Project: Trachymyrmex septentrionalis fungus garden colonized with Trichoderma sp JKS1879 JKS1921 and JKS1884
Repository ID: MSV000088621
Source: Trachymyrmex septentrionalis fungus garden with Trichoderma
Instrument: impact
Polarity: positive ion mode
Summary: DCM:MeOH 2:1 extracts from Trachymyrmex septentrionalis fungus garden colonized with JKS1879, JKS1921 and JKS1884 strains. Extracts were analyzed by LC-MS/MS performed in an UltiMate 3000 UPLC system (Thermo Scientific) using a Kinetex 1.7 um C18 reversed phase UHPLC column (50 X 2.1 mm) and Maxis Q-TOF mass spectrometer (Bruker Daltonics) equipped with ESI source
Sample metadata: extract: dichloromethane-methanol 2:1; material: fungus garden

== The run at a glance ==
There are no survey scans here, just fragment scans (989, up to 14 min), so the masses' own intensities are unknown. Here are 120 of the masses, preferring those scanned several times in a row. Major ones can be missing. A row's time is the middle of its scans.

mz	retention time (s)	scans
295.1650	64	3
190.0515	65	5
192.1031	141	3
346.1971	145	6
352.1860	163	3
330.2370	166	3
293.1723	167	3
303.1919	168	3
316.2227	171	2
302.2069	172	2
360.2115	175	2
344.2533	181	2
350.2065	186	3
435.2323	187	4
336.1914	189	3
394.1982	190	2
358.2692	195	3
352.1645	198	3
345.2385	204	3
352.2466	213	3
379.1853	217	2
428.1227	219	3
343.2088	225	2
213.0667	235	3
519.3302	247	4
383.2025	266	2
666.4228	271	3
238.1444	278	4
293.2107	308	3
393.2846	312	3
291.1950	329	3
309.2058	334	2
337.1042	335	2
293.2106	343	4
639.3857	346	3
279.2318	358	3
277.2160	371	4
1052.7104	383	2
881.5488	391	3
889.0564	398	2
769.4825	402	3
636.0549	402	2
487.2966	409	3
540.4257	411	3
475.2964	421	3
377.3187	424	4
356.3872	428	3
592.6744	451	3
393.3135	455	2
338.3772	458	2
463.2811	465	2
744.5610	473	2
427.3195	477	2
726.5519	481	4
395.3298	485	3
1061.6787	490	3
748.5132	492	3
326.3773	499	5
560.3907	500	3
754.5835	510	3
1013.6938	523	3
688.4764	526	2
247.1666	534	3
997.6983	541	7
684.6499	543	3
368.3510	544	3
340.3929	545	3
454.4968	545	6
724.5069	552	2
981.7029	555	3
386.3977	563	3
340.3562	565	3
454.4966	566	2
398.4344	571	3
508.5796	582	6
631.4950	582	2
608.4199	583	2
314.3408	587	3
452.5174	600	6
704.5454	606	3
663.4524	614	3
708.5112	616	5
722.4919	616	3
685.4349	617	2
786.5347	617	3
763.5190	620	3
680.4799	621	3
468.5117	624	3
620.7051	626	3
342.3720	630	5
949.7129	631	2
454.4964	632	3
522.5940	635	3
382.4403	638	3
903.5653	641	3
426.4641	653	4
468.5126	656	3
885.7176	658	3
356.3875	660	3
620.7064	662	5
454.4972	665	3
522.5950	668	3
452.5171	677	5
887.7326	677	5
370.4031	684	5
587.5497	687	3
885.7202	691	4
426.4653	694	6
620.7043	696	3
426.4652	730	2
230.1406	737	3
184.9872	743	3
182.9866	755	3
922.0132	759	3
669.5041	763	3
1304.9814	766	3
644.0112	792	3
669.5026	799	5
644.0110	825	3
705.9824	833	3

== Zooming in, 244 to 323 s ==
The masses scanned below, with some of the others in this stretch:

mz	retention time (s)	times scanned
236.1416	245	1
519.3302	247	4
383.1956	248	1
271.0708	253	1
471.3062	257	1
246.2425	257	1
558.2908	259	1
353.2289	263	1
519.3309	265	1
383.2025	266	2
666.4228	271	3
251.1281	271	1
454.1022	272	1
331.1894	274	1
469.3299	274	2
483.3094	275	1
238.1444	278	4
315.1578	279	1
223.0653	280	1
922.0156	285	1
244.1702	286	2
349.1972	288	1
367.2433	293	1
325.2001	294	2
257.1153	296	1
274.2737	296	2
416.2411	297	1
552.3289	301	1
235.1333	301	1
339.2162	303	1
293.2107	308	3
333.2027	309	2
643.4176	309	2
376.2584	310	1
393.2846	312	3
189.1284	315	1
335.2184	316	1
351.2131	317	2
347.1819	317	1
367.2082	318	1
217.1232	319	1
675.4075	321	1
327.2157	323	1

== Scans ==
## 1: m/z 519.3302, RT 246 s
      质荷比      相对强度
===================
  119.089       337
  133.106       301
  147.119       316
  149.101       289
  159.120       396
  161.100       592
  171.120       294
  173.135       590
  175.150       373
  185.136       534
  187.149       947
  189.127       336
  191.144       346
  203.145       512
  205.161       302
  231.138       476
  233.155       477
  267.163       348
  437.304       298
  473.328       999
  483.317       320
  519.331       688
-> Likely formula C30H46O7 ([M+H]+, ion C30H47O7+). A better scan would help confirm this.
Annotated peaks:
  147.119 C11H15+
  175.150 C13H19+
  187.149 C14H19+
  191.144 C13H19O+
  203.145 C14H19O+
  205.161 C14H21O+
  231.138 C15H19O2+
  233.155 C15H21O2+
  473.328 C29H45O5+ (CH2O2 lost)
  483.317 C30H43O5+ (2 H2O lost)
  519.331 C30H47O7+ precursor

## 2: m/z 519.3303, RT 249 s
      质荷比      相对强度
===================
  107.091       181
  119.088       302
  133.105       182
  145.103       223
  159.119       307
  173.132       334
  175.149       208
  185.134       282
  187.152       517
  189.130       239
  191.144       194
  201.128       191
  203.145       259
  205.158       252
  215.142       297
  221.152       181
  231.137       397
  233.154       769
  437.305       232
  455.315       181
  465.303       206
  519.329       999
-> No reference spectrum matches. Formula: undetermined. Mass differences fit 3 H2O to 465.303, CH2O2 + H2O to 455.315.

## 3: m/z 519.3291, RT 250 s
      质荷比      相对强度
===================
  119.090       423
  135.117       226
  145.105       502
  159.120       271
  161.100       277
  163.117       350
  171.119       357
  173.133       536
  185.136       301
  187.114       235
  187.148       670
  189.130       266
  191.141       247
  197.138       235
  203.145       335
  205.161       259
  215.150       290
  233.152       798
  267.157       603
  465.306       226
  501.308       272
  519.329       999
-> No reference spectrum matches. Formula: undetermined. By mass alone: 173.133 C13H17+.

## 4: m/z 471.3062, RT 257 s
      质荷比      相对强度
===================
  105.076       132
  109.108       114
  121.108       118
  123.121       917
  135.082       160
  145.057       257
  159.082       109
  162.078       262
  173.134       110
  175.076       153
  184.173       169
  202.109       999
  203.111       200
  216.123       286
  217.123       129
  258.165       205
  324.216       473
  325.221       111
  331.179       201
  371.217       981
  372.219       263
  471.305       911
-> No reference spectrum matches. Formula: undetermined. By mass alone: 173.134 C13H17+, 135.082 C9H11O+.

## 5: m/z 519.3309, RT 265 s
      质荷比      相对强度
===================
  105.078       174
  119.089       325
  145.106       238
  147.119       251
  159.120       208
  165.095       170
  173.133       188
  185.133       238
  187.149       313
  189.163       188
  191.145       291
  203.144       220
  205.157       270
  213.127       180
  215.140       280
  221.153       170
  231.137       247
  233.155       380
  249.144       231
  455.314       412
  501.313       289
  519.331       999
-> Ion formula probably C30H47O7+.

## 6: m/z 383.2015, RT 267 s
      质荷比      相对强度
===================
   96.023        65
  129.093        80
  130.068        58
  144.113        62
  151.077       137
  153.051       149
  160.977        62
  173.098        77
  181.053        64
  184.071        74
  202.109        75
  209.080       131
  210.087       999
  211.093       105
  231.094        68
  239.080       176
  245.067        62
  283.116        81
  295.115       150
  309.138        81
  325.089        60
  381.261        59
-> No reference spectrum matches. Formula: undetermined. By mass alone: 144.113 C6H14N3O+.

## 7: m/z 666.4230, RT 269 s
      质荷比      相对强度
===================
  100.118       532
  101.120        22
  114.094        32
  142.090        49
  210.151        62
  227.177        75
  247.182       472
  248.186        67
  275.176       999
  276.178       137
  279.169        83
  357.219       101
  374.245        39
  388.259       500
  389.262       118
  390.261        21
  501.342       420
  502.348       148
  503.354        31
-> Likely formula C37H55N5O6 ([M+H]+, ion C37H56N5O6+). Likely class: Carboxylic acids and derivatives.
Annotated peaks:
  210.151 C12H20NO2+
  227.177 C12H23N2O2+
  247.182 C15H23N2O+
  275.176 C16H23N2O2+
  357.219 C21H29N2O3+

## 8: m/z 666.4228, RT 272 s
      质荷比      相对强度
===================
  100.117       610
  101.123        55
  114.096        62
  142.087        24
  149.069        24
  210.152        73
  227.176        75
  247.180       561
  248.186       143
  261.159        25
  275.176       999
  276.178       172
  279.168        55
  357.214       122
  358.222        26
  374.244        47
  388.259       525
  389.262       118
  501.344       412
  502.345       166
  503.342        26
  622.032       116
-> Likely formula C37H55N5O6 ([M+H]+, ion C37H56N5O6+). Likely class: Carboxylic acids and derivatives.
Annotated peaks:
  210.152 C12H20NO2+
  227.176 C12H23N2O2+
  248.186 C12H26NO4+
  279.168 C10H23N4O5+
  357.214 C16H29N4O5+
  501.344 C28H45N4O4+

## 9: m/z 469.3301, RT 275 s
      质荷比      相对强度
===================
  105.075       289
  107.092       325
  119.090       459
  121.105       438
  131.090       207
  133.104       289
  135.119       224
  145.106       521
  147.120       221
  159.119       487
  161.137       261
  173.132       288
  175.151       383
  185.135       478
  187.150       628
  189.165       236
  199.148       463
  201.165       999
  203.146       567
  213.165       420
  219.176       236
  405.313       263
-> Ion formula probably C30H45O4+. A better scan would help confirm this.

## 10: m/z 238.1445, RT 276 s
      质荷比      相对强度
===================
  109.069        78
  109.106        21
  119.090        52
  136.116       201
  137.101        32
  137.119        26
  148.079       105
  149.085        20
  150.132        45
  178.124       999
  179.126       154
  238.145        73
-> Likely formula C13H19NO3 ([M+H]+, ion C13H20NO3+). A better scan would help confirm this.
Annotated peaks:
  178.124 C11H16NO+ (C2H4O2 lost)
  238.145 C13H20NO3+ precursor

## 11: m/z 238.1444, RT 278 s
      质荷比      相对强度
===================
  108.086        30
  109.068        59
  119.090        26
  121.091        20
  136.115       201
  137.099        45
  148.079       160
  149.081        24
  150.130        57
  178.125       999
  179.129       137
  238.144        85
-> Composition C13H20NO3+; not identified further. A better scan would help confirm this. Much of the strong signal is not assigned to this ion.

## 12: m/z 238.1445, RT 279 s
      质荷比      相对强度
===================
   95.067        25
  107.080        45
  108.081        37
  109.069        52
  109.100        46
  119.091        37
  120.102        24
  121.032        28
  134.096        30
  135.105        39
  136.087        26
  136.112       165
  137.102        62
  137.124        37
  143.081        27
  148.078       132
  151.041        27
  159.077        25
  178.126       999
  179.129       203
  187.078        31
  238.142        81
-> Composition C13H20NO3+; not identified further. A better scan would help confirm this. Much of the strong signal is not assigned to this ion.

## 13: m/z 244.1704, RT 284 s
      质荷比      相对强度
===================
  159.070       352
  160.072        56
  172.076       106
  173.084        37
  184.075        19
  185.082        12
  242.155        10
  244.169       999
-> Ion formula probably C16H22NO+. A better scan would help confirm this.

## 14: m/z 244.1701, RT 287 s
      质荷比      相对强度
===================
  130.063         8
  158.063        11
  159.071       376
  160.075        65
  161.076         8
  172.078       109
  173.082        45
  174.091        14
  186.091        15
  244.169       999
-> Ion formula probably C16H22NO+. A better scan would help confirm this.

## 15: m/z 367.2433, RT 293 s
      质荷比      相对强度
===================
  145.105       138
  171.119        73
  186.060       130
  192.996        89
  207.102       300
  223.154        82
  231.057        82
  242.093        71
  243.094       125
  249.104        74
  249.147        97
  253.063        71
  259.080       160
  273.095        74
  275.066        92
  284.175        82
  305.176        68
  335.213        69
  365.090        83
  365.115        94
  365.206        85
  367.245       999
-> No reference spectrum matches. Formula: undetermined. By mass alone: 171.119 C13H15+.

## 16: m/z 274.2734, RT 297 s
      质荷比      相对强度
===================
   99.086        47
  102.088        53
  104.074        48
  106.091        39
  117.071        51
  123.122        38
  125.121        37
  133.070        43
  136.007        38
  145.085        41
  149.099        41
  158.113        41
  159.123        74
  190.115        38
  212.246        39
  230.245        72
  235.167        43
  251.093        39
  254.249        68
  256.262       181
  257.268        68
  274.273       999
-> Composition C16H36NO2+; not identified further.

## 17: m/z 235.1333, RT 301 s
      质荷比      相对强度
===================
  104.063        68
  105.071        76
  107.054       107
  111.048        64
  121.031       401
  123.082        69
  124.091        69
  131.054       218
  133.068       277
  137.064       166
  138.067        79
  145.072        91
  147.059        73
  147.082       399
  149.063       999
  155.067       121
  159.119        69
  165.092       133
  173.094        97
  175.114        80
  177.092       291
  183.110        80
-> Ion formula probably C14H19O3+. Much of the strong signal is not assigned to this ion.

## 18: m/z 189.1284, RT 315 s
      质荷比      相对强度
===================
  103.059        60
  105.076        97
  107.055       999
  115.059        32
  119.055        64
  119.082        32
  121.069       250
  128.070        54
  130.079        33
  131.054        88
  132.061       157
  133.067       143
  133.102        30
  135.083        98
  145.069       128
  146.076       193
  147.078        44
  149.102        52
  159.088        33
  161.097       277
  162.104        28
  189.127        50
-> Ion formula probably C13H17O+. This spectrum alone may not be enough to confirm it. Much of the strong signal is not assigned to this ion.

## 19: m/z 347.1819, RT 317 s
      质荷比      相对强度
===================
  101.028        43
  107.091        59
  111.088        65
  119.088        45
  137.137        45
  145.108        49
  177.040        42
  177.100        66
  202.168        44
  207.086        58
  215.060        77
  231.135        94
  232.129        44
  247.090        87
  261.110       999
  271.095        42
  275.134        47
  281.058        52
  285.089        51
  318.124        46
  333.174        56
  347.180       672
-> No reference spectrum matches. Tentative formulas, best first: C15H27N2O7+, score 0.17.

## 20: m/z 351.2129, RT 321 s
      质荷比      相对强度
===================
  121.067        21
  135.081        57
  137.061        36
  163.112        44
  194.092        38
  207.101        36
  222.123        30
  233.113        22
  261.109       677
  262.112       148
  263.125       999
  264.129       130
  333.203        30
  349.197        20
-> Tentatively the lipid FA 18:2;O3 (C18H32O5, [M+Na]+). A better scan would help confirm this.
Annotated peaks:
  135.081 C9H11O+
  163.112 C11H15O+
  263.125 C13H20NaO4+ (C5H12O lost)

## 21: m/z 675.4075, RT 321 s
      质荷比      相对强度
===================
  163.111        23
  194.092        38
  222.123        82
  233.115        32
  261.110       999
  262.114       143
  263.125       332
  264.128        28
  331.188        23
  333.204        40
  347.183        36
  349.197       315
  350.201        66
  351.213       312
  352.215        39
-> Ion formula probably C36H60NaO10+.
Annotated peaks:
  261.110 C13H18NaO4+
  263.125 C13H20NaO4+
  351.213 C27H27+

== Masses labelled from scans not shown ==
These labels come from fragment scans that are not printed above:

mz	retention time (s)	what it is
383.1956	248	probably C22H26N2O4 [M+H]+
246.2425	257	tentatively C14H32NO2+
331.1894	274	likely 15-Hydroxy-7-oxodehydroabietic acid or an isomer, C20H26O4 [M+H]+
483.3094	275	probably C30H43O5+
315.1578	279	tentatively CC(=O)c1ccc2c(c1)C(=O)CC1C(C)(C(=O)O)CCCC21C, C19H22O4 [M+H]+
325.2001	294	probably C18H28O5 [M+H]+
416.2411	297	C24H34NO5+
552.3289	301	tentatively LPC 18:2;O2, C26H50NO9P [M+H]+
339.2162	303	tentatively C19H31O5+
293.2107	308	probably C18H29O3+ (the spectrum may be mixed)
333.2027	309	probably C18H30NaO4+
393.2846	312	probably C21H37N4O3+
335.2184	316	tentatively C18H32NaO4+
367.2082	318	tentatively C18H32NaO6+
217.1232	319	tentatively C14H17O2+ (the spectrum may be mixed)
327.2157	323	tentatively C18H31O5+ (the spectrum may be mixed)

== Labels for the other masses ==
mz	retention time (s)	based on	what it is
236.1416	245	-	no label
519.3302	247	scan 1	probably C30H46O7 [M+H]+
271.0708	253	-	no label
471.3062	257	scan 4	no label
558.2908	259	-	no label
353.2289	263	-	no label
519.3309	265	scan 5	tentatively C30H47O7+
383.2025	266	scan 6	no label
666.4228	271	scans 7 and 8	probably C37H55N5O6 [M+H]+
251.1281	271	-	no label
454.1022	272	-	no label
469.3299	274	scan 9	tentatively C30H45O4+
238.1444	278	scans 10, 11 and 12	probably C13H19NO3 [M+H]+
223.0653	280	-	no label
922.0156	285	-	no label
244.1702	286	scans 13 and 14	tentatively C16H22NO+
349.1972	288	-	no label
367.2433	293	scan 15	no label
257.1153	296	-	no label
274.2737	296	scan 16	probably C16H36NO2+
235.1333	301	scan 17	tentatively C14H19O3+ (the spectrum may be mixed)
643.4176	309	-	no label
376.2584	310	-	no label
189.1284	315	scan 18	tentatively C13H17O+ (the spectrum may be mixed)
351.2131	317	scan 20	tentatively FA 18:2;O3, C18H32O5 [M+Na]+
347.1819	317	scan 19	no label
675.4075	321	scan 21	tentatively C36H60NaO10+